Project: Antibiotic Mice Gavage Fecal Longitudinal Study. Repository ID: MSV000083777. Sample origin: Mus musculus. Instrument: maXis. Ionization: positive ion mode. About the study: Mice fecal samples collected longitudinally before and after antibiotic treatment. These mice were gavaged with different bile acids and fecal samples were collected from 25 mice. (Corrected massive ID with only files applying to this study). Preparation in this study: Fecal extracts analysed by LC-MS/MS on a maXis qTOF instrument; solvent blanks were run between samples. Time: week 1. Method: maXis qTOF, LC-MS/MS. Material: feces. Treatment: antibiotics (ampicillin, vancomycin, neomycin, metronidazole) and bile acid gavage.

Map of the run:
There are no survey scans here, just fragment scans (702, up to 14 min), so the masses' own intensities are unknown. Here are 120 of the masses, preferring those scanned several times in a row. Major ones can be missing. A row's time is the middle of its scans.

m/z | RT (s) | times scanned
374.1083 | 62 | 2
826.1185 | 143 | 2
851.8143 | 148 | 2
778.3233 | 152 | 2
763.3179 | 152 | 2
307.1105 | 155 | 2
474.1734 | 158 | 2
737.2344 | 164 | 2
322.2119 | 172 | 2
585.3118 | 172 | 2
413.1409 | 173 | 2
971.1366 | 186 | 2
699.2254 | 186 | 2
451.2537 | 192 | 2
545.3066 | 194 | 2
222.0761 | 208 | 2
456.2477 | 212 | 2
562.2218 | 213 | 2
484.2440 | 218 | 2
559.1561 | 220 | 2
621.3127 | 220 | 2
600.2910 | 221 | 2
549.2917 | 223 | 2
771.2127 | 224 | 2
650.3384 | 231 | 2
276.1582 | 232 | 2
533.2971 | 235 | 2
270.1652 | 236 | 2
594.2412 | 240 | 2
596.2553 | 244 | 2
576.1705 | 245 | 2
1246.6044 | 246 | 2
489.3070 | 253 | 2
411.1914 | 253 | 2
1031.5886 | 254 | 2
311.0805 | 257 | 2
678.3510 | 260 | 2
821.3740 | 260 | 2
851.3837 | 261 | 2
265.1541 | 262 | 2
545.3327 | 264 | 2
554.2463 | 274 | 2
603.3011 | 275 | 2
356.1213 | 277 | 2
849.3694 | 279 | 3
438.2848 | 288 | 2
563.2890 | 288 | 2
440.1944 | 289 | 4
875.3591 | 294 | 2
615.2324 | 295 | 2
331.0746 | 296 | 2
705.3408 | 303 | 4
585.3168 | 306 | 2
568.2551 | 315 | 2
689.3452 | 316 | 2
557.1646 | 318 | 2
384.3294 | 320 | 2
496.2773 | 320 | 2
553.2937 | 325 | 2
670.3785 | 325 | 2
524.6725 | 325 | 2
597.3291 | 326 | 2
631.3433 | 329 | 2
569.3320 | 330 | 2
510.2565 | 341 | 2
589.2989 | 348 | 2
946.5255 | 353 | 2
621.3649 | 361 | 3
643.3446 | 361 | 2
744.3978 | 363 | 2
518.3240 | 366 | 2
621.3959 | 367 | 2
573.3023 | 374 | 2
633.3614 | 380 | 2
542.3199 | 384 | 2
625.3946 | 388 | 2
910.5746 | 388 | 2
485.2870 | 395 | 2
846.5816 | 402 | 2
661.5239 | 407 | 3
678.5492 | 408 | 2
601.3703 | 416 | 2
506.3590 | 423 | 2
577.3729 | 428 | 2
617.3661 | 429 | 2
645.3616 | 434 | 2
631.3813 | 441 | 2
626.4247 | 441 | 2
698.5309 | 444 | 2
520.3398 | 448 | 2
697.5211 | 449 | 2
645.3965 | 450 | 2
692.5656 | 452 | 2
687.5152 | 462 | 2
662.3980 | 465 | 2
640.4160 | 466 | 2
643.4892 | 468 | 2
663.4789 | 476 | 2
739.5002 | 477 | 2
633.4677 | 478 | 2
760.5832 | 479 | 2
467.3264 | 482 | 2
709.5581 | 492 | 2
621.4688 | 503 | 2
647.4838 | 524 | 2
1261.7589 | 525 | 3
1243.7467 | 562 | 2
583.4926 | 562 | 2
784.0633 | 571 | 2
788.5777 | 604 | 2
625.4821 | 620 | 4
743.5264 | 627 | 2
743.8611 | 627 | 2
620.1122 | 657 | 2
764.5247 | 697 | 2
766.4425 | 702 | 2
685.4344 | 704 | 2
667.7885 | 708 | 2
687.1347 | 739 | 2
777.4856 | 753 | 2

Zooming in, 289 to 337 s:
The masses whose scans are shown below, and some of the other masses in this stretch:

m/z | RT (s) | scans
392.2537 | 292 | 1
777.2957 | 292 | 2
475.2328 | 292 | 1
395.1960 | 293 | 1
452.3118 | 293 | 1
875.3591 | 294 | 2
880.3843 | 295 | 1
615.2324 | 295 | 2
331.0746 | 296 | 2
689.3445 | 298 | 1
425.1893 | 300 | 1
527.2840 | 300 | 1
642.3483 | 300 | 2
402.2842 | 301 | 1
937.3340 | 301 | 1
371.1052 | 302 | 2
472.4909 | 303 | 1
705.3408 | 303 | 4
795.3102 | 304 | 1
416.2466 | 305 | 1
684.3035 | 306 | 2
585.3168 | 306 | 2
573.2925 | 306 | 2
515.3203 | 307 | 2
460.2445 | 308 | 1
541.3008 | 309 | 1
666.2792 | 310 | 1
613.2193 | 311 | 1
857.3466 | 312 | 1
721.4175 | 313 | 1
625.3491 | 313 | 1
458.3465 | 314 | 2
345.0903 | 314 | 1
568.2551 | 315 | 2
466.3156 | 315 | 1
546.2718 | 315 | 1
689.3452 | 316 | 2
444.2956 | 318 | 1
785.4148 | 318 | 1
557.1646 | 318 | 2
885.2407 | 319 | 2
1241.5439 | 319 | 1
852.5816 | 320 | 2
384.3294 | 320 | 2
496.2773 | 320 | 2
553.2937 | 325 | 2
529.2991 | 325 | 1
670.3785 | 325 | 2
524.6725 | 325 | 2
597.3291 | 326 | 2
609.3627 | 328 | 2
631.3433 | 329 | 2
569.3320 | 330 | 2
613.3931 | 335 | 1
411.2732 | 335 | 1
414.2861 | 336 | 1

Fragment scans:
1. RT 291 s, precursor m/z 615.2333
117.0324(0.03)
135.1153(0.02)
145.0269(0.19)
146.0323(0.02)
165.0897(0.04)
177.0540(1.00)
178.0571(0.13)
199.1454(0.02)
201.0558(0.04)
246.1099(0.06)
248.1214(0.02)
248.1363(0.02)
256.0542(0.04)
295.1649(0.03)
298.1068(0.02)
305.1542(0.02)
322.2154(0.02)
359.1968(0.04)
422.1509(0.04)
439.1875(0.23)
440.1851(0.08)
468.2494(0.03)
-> Tentative composition C34H35N2O9+. (p = 0.66).
Assigned peaks:
  177.0540 C10H9O3+
  440.1851 C28H26NO4+

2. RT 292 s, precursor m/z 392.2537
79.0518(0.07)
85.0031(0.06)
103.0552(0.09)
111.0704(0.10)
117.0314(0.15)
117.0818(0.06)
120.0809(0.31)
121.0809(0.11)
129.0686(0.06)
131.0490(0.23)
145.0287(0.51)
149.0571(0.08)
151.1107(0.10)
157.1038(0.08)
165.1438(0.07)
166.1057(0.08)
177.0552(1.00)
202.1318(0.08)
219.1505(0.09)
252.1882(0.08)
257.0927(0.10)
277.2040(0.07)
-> Low-mass fragments fit 129.0686 C10H9+, 120.0809 C8H10N+. Commonly read as 120.0809 (phenylalanine immonium), though other structures fit.

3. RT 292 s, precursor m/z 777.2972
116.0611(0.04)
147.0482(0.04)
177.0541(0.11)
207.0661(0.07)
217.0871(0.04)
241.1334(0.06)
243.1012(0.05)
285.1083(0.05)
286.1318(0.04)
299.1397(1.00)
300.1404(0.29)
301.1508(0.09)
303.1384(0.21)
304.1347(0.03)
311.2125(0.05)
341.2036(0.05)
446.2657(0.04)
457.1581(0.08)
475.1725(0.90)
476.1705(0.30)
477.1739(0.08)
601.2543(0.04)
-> Ion C39H45N4O13+, likely [M+H]+ of C39H44N4O13; structure open. (p = 0.71).
Assigned peaks:
  177.0541 C10H9O3+
  207.0661 C12H7N4+
  241.1334 C15H17N2O+
  243.1012 C15H15O3+
  285.1083 C12H17N2O6+
  286.1318 C19H16N3+
  299.1397 C17H19N2O3+
  301.1508 C12H21N4O5+
  311.2125 C20H27N2O+
  457.1581 C23H25N2O8+
  476.1705 C27H26NO7+
  601.2543 C34H37N2O8+

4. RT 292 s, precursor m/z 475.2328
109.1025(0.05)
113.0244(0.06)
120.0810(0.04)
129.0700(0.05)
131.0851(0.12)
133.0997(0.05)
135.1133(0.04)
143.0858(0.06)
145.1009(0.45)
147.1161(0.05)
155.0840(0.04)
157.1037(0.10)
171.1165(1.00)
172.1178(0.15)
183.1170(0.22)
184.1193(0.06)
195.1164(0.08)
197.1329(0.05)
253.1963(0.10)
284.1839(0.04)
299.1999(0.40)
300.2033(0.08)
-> Ion C26H35O8+, likely [M+H]+ of C26H34O8; structure open. (p = 0.91).
Assigned peaks:
  129.0700 C10H9+
  131.0851 C10H11+
  143.0858 C11H11+
  145.1009 C11H13+
  147.1161 C11H15+
  171.1165 C13H15+
  183.1170 C14H15+
  195.1164 C15H15+
  197.1329 C15H17+
  299.1999 C20H27O2+

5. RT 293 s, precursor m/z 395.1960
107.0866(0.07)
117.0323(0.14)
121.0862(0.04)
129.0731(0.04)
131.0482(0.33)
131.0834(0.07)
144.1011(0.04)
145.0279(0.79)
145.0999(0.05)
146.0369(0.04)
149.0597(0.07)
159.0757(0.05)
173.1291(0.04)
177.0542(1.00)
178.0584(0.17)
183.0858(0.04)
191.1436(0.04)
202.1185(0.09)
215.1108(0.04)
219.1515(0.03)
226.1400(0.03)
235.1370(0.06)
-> Ion C23H27N2O4+, likely [M+H]+ of C23H26N2O4; structure open. (p = 0.94). Class: Cinnamic acids and derivatives.
Assigned peaks:
  117.0323 C8H5O+
  121.0862 C5H13O3+
  131.0482 C9H7O+
  144.1011 C7H14NO2+
  145.0279 C9H5O2+
  145.0999 C11H13+
  149.0597 C9H9O2+
  159.0757 C6H11N2O3+
  177.0542 C10H9O3+
Structure candidates for C23H26N2O4 [M+H]+, most likely first:
  COc1cc(C=CC(=O)N(CCCCN)C(=O)C=Cc2ccccc2)ccc1O (in silico), p=0.09
  COc1cc(C=CC(O)=NCCCCNC(=O)C=Cc2ccccc2)ccc1O (in silico), p=0.05
  other, p=0.86

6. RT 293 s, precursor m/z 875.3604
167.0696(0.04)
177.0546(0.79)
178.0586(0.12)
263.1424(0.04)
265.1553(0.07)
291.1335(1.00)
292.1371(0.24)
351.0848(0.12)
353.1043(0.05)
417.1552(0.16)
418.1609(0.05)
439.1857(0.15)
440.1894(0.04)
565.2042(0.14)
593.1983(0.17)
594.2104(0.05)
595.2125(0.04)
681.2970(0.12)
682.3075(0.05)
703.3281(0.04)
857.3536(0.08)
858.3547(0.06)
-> Tentative composition C46H55N2O15+. (p = 0.53).
Assigned peaks:
  167.0696 C9H11O3+
  177.0546 C10H9O3+
  265.1553 C14H21N2O3+
  291.1335 C15H19N2O4+
  351.0848 C20H15O6+
  353.1043 C8H21N2O13+
  417.1552 C22H25O8+
  439.1857 C24H27N2O6+
  594.2104 C35H32NO8+

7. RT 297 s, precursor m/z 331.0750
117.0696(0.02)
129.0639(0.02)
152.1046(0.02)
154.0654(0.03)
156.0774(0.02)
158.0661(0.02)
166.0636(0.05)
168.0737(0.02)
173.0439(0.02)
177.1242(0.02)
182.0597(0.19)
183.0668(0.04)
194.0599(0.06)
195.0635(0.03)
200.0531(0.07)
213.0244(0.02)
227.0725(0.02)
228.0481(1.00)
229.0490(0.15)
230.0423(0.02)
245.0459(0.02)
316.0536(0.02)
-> Tentative composition C16H15N2O4S+. (p = 0.64).
Assigned peaks:
  182.0597 C12H8NO+
  194.0599 C13H8NO+
  200.0531 C12H10NS+
  228.0481 C13H10NOS+

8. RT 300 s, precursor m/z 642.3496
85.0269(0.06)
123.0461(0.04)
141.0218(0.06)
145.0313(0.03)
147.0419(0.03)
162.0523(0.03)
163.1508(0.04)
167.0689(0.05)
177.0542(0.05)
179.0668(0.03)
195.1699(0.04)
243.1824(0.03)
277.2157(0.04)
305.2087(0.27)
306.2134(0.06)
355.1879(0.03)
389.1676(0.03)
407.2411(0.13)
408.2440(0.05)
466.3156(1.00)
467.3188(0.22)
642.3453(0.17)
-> Ion C32H52NO12+, likely [M+H]+ of C32H51NO12; structure open. (p = 0.77).
Assigned peaks:
  167.0689 C9H11O3+
  177.0542 C10H9O3+
  305.2087 C19H29O3+
  407.2411 C23H35O6+
  466.3156 C26H44NO6+
  642.3453 C32H52NO12+ precursor
Structure candidates for C32H51NO12 [M+H]+, most likely first:
  C[N+](C)(C)CC(CC(=O)[O-])OC(=O)CCCCCCCCCCCCc1cc(O)cc(OC2OC(C(=O)O)C(O)C(O)C2O)c1 (in silico), p=0.16
  other, p=0.84

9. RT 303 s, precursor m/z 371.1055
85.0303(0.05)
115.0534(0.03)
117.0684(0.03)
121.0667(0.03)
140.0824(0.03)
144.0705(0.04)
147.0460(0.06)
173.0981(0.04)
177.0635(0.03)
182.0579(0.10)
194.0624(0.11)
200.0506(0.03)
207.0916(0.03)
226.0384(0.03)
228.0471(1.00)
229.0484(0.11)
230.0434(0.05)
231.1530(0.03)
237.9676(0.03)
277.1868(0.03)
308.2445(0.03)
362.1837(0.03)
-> Tentative composition C19H19N2O4S+. (p = 0.55).
Assigned peaks:
  182.0579 C9H10O4+•
  194.0624 C10H12NOS+
  228.0471 C13H10NOS+
  230.0434 C12H8NO4+

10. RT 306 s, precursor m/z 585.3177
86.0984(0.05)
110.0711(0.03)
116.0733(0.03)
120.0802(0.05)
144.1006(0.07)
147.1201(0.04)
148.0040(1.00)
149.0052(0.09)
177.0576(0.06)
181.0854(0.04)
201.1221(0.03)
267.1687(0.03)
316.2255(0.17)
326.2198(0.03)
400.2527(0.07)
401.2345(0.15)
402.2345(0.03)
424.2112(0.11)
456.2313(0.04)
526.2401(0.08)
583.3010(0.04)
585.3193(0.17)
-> Tentative composition C27H50N2NaO8S+. (p = 0.65).
Assigned peaks:
  120.0802 C8H10N+
  144.1006 C7H14NO2+
  148.0040 C2H7NNaO3S+
  177.0576 C7H13O3S+
  401.2345 C21H37O5S+
  424.2112 C20H35NNaO5S+
  526.2401 C24H41NNaO8S+ (loss of C3H9N)
  585.3193 C27H50N2NaO8S+ precursor
Structure candidates for C27H50N2O8S [M+Na]+, most likely first:
  C[N+](C)(C)CC(CC(=O)[O-])OC(=O)CCCCCCCC=CCCCCCCCC(=O)NCCS(=O)(=O)O (in silico), p=0.15
  other, p=0.85

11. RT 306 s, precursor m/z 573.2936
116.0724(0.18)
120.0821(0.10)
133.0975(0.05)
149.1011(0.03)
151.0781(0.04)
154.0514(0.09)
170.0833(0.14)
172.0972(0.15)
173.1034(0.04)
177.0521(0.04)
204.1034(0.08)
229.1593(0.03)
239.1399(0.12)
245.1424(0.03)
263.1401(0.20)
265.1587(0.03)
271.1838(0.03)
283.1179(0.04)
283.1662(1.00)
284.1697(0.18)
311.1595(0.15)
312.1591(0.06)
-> Tentative composition C29H41N4O8+. This scan alone may not settle the call. (p = 0.75).
Assigned peaks:
  133.0975 C5H13N2O2+
  170.0833 C11H10N2+•
  172.0972 C8H14NO3+
  239.1399 C15H17N3+•
  263.1401 C17H17N3+•
  283.1662 C17H21N3O+•
  311.1595 C15H23N2O5+
  312.1591 C19H22NO3+

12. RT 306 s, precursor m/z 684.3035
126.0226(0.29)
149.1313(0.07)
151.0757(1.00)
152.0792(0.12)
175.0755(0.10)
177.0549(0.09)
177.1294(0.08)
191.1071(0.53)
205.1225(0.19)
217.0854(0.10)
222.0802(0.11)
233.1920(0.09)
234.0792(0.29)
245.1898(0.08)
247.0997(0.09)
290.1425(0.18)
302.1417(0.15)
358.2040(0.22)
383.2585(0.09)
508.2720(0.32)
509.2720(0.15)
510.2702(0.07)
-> Tentative composition C33H50NO12S+. (p = 0.58).
Assigned peaks:
  126.0226 C2H8NO3S+
  149.1313 C11H17+
  151.0757 C9H11O2+
  175.0755 C11H11O2+
  177.0549 C10H9O3+
  177.1294 C9H21OS+
  191.1071 C12H15O2+
  205.1225 C13H17O2+
  217.0854 C13H13O3+
  233.1920 C13H29OS+
  234.0792 C9H16NO4S+
  245.1898 C17H25O+
  247.0997 C11H19O4S+
  290.1425 C13H24NO4S+
  302.1417 C14H24NO4S+
  358.2040 C18H32NO4S+
  508.2720 C27H42NO6S+
Structure candidates for C33H49NO12S [M+H]+, most likely first:
  CC(=CCCC1(C)CCc2cc(OC3OC(C(=O)O)C(O)C(O)C3O)c(C)c(C)c2O1)CCC=C(C)CCC(=O)NCCS(=O)(=O)O (in silico), p=0.14
  other, p=0.86

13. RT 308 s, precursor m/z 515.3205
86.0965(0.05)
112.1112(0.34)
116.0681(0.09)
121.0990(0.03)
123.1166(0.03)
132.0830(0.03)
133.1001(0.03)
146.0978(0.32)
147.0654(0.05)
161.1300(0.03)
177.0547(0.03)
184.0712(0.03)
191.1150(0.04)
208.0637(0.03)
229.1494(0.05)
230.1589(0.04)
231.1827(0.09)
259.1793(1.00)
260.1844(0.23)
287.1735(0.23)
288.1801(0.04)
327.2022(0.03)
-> Ion C28H43N4O5+, likely [M+H]+ of C28H42N4O5; structure open. (p = 0.82).
Assigned peaks:
  86.0965 C5H12N+
  112.1112 C7H14N+
  259.1793 C16H23N2O+
  287.1735 C17H23N2O2+

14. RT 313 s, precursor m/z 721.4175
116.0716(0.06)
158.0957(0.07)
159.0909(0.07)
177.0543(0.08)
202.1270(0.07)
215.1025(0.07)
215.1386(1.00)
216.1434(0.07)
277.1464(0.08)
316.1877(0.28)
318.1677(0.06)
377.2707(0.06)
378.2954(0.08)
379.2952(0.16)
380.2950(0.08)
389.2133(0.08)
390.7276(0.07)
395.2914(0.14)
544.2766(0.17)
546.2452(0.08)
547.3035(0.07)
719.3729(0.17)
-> Low-mass fragments fit 159.0909 C10H11N2+, 158.0957 C11H12N+.

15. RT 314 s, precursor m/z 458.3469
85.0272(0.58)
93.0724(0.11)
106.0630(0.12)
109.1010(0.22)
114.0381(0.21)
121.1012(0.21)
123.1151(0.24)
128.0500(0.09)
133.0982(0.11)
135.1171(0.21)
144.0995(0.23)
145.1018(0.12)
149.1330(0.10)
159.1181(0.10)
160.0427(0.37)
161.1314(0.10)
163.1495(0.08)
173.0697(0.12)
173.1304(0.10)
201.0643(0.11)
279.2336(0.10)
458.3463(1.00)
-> Low-mass fragments fit 161.1314 C12H17+, 149.1330 C11H17+, 135.1171 C10H15+, 128.0500 C9H6N+, 121.1012 C9H13+, 109.1010 C8H13+.

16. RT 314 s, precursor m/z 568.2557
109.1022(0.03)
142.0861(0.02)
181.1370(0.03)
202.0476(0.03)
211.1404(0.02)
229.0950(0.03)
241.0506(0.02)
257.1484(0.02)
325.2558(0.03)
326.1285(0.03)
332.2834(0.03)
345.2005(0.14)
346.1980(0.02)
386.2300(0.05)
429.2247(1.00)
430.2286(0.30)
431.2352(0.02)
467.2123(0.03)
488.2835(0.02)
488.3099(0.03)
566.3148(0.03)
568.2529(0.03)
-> Ion C26H43NNaO9S+, likely [M+Na]+ of C26H43NO9S; structure open. This ion alone may not settle the call. (p = 0.88)

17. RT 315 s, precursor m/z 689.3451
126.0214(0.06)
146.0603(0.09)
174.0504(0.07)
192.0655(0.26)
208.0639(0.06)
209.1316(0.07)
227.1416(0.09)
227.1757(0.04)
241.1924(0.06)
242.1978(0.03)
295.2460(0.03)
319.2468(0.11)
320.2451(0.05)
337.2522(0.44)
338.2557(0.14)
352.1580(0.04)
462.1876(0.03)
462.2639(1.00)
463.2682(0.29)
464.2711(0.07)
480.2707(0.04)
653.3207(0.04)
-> Tentative composition C36H53N2O9S+. (p = 0.53).
Assigned peaks:
  126.0214 C2H8NO3S+
  146.0603 C9H8NO+
  192.0655 C10H10NO3+
  208.0639 C7H14NO4S+
  227.1416 C16H19O+
  319.2468 C17H35O5+
Structure candidates for C36H52N2O9S [M+H]+, most likely first:
  CC(CCC(=O)NCCS(=O)(=O)O)C1CCC2C3C(O)CC4CC(OC(=O)CC5C(=O)Nc6ccccc65)CCC4(C)C3CC(O)C12C (in silico), p=0.16
  other, p=0.84

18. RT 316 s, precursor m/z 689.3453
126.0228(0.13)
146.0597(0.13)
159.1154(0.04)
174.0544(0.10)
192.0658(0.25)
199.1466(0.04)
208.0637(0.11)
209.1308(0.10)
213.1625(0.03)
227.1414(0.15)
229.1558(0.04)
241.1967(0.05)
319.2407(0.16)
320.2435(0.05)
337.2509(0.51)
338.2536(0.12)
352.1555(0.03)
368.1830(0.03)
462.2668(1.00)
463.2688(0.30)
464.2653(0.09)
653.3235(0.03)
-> Tentative composition C36H53N2O9S+. (p = 0.53).
Assigned peaks:
  146.0597 C9H8NO+
  174.0544 C10H8NO2+
  192.0658 C10H10NO3+
  199.1466 C15H19+
  208.0637 C7H14NO4S+
  227.1414 C16H19O+
  241.1967 C15H29S+
Structure candidates for C36H52N2O9S [M+H]+, most likely first:
  CC(CCC(=O)NCCS(=O)(=O)O)C1CCC2C3C(O)CC4CC(OC(=O)CC5C(=O)Nc6ccccc65)CCC4(C)C3CC(O)C12C (in silico), p=0.16
  other, p=0.84

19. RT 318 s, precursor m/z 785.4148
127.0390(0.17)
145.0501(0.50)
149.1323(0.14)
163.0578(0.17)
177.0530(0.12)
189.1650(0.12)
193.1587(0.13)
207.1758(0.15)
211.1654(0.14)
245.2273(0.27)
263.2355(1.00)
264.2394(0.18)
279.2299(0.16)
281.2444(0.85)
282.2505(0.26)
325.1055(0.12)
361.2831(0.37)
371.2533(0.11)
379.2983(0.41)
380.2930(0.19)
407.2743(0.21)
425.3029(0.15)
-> Ion C36H65O18+, likely [M+H]+ of C36H64O18; structure open. (p = 0.92).
Assigned peaks:
  127.0390 C6H7O3+
  145.0501 C6H9O4+
  149.1323 C11H17+
  193.1587 C13H21O+
  263.2355 C18H31O+
  279.2299 C18H31O2+
  325.1055 C19H17O5+
  379.2983 C27H39O+
  380.2930 C23H40O4+•
  407.2743 C31H35+
  425.3029 C28H41O3+

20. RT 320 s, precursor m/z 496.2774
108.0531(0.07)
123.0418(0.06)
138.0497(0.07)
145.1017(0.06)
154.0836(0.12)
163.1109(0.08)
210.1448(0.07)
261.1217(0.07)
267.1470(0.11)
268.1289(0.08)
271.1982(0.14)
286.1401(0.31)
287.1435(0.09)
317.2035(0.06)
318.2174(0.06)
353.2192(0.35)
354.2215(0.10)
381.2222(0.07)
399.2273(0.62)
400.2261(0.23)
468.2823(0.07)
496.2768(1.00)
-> Ion C26H39N3NaO5+, likely [M+Na]+ of C26H39N3O5; structure open. This ion alone may not settle the call. (p = 0.80).
Assigned peaks:
  108.0531 C3H7N3Na+
  123.0418 C5H8NaO2+
  145.1017 C11H13+
  154.0836 C6H13NNaO2+
  163.1109 C11H15O+
  271.1982 C12H28N2NaO3+
  317.2035 C13H30N2NaO5+
  353.2192 C20H30N2NaO2+
  399.2273 C23H31N2O4+ (loss of C3H8NNaO)
  468.2823 C25H39N3NaO4+ (loss of CO)
  496.2768 C26H39N3NaO5+ precursor

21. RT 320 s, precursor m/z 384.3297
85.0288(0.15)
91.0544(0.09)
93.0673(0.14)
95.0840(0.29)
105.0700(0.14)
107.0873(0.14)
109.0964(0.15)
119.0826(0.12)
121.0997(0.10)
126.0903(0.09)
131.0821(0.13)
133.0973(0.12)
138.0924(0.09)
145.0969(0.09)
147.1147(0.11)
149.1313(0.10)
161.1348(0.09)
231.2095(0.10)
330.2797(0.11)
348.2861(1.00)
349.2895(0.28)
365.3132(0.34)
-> Low-mass fragments fit 149.1313 C11H17+, 145.0969 C6H13N2O2+, 105.0700 C8H9+, 91.0544 C7H7+, 85.0288 C4H5O2+.

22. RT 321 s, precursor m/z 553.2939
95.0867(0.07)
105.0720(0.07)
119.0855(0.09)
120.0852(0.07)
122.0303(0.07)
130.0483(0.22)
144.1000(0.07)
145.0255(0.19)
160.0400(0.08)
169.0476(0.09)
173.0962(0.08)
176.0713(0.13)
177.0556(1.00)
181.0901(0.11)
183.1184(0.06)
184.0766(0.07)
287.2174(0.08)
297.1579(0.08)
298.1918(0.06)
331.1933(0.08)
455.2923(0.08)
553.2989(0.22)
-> Low-mass fragments fit 119.0855 C9H11+.

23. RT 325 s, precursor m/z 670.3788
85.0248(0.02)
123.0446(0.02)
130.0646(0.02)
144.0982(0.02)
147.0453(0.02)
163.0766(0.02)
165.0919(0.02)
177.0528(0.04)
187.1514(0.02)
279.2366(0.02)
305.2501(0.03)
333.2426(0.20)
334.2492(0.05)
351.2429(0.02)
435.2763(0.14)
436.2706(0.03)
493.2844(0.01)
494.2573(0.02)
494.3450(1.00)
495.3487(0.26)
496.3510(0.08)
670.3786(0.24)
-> Ion C34H56NO12+, likely [M+H]+ of C34H55NO12; structure open. (p = 0.88).
Assigned peaks:
  333.2426 C21H33O3+
  494.3450 C28H48NO6+
  670.3786 C34H56NO12+ precursor
Structure candidates for C34H55NO12 [M+H]+, most likely first:
  C[N+](C)(C)CC(CC(=O)[O-])OC(=O)CCCCCCCCCCCCCCc1cc(O)cc(OC2OC(C(=O)O)C(O)C(O)C2O)c1 (in silico), p=0.22
  other, p=0.78

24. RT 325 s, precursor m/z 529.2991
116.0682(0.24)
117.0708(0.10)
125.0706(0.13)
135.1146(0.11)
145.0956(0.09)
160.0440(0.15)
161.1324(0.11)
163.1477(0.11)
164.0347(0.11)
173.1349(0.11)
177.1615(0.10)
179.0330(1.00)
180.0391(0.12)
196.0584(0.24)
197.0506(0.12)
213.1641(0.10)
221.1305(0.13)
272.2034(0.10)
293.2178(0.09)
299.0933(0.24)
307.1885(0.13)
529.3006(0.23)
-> Low-mass fragments fit 163.1477 C12H19+, 161.1324 C12H17+.

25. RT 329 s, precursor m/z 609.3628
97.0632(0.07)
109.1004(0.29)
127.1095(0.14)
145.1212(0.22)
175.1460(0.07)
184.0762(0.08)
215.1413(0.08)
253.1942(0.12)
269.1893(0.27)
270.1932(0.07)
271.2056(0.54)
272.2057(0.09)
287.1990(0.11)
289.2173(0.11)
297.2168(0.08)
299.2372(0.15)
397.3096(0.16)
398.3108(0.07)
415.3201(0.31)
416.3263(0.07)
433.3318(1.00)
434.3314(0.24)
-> Ion C33H53O10+, likely [M+H]+ of C33H52O10; structure open. (p = 0.79).
Assigned peaks:
  109.1004 C8H13+
  145.1212 C8H17O2+
  215.1413 C15H19O+
  253.1942 C19H25+
  269.1893 C19H25O+
  271.2056 C19H27O+
  287.1990 C19H27O2+
  299.2372 C21H31O+
  397.3096 C27H41O2+
  415.3201 C27H43O3+
  433.3318 C27H45O4+

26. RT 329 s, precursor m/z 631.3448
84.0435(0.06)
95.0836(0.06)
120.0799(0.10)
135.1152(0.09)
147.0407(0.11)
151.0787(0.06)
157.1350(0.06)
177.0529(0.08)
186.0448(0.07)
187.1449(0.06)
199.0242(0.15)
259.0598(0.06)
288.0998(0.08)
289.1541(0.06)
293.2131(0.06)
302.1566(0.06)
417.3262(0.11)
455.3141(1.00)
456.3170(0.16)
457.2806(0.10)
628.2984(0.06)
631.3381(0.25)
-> Comes out with scan 25, and together they fit one molecule, C33H52O10, as [M+H]+ there and [M+Na]+ here. Going by this scan only: Mass differences fit C6H8O6 to 455.3141. Low-mass fragments fit 120.0799 C8H10N+, 84.0435 C4H6NO+.

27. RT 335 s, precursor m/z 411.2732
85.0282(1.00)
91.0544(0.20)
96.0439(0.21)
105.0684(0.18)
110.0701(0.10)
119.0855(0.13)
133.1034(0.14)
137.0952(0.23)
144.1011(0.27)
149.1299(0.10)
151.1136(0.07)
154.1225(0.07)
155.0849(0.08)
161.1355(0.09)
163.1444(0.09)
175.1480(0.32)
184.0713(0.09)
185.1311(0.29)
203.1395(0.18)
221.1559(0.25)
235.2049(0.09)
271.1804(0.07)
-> Tentative composition C23H39O6+. (p = 0.70).
Assigned peaks:
  85.0282 C4H5O2+
  91.0544 C7H7+
  119.0855 C9H11+
  137.0952 C9H13O+
  155.0849 C12H11+
  175.1480 C13H19+
  185.1311 C14H17+
  235.2049 C16H27O+

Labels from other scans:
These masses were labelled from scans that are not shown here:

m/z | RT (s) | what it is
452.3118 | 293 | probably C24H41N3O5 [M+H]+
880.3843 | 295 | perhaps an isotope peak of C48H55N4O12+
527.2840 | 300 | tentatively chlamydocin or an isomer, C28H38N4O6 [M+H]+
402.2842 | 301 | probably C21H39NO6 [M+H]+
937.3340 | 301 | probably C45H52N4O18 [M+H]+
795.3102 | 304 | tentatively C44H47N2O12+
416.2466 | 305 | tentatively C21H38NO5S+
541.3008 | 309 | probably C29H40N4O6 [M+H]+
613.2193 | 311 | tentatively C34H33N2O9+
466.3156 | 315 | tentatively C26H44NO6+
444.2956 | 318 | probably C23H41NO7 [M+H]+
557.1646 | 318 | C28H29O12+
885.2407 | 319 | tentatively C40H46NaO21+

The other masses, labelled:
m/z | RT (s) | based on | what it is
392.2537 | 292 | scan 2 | no label
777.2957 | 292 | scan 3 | probably C39H44N4O13 [M+H]+
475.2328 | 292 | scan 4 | probably C26H34O8 [M+H]+
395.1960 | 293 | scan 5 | probably C23H26N2O4 [M+H]+
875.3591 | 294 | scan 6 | tentatively C46H55N2O15+
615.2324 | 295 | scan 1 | tentatively C34H35N2O9+
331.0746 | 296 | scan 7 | tentatively C16H15N2O4S+
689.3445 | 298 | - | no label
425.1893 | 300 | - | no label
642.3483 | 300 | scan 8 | probably C32H51NO12 [M+H]+
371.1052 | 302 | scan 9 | tentatively C19H19N2O4S+
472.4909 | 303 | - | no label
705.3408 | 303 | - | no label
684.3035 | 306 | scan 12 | tentatively C33H50NO12S+
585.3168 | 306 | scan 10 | tentatively C27H50N2NaO8S+
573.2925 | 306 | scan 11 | tentatively C29H41N4O8+
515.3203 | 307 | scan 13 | probably C28H42N4O5 [M+H]+
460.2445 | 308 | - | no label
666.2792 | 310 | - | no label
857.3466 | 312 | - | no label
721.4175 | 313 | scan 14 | no label
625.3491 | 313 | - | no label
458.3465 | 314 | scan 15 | no label
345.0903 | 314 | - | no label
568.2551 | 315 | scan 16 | probably C26H43NO9S [M+Na]+
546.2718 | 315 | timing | probably [M+H]+ of the molecule that gives 568.2551 (C26H43NO9S)
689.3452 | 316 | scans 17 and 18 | tentatively C36H53N2O9S+
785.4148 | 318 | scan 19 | probably C36H64O18 [M+H]+
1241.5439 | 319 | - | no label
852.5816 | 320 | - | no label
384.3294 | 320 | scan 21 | no label
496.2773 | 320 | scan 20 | probably C26H39N3O5 [M+Na]+
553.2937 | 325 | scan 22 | no label
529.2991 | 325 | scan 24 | no label
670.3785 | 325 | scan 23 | probably C34H55NO12 [M+H]+
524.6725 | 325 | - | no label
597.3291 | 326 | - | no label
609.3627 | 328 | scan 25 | probably C33H52O10 [M+H]+
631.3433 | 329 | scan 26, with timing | probably [M+Na]+ of the molecule that gives 609.3627 (C33H52O10)
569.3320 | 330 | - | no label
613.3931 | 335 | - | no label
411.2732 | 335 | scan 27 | tentatively C23H39O6+
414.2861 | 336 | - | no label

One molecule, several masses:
- At 315 s, 2 masses probably come from one molecule, C26H43NO9S: 568.2551 [M+Na]+ and 546.2718 [M+H]+.
- At 328 s, 2 masses probably come from one molecule, C33H52O10: 609.3627 [M+H]+ and 631.3433 [M+Na]+.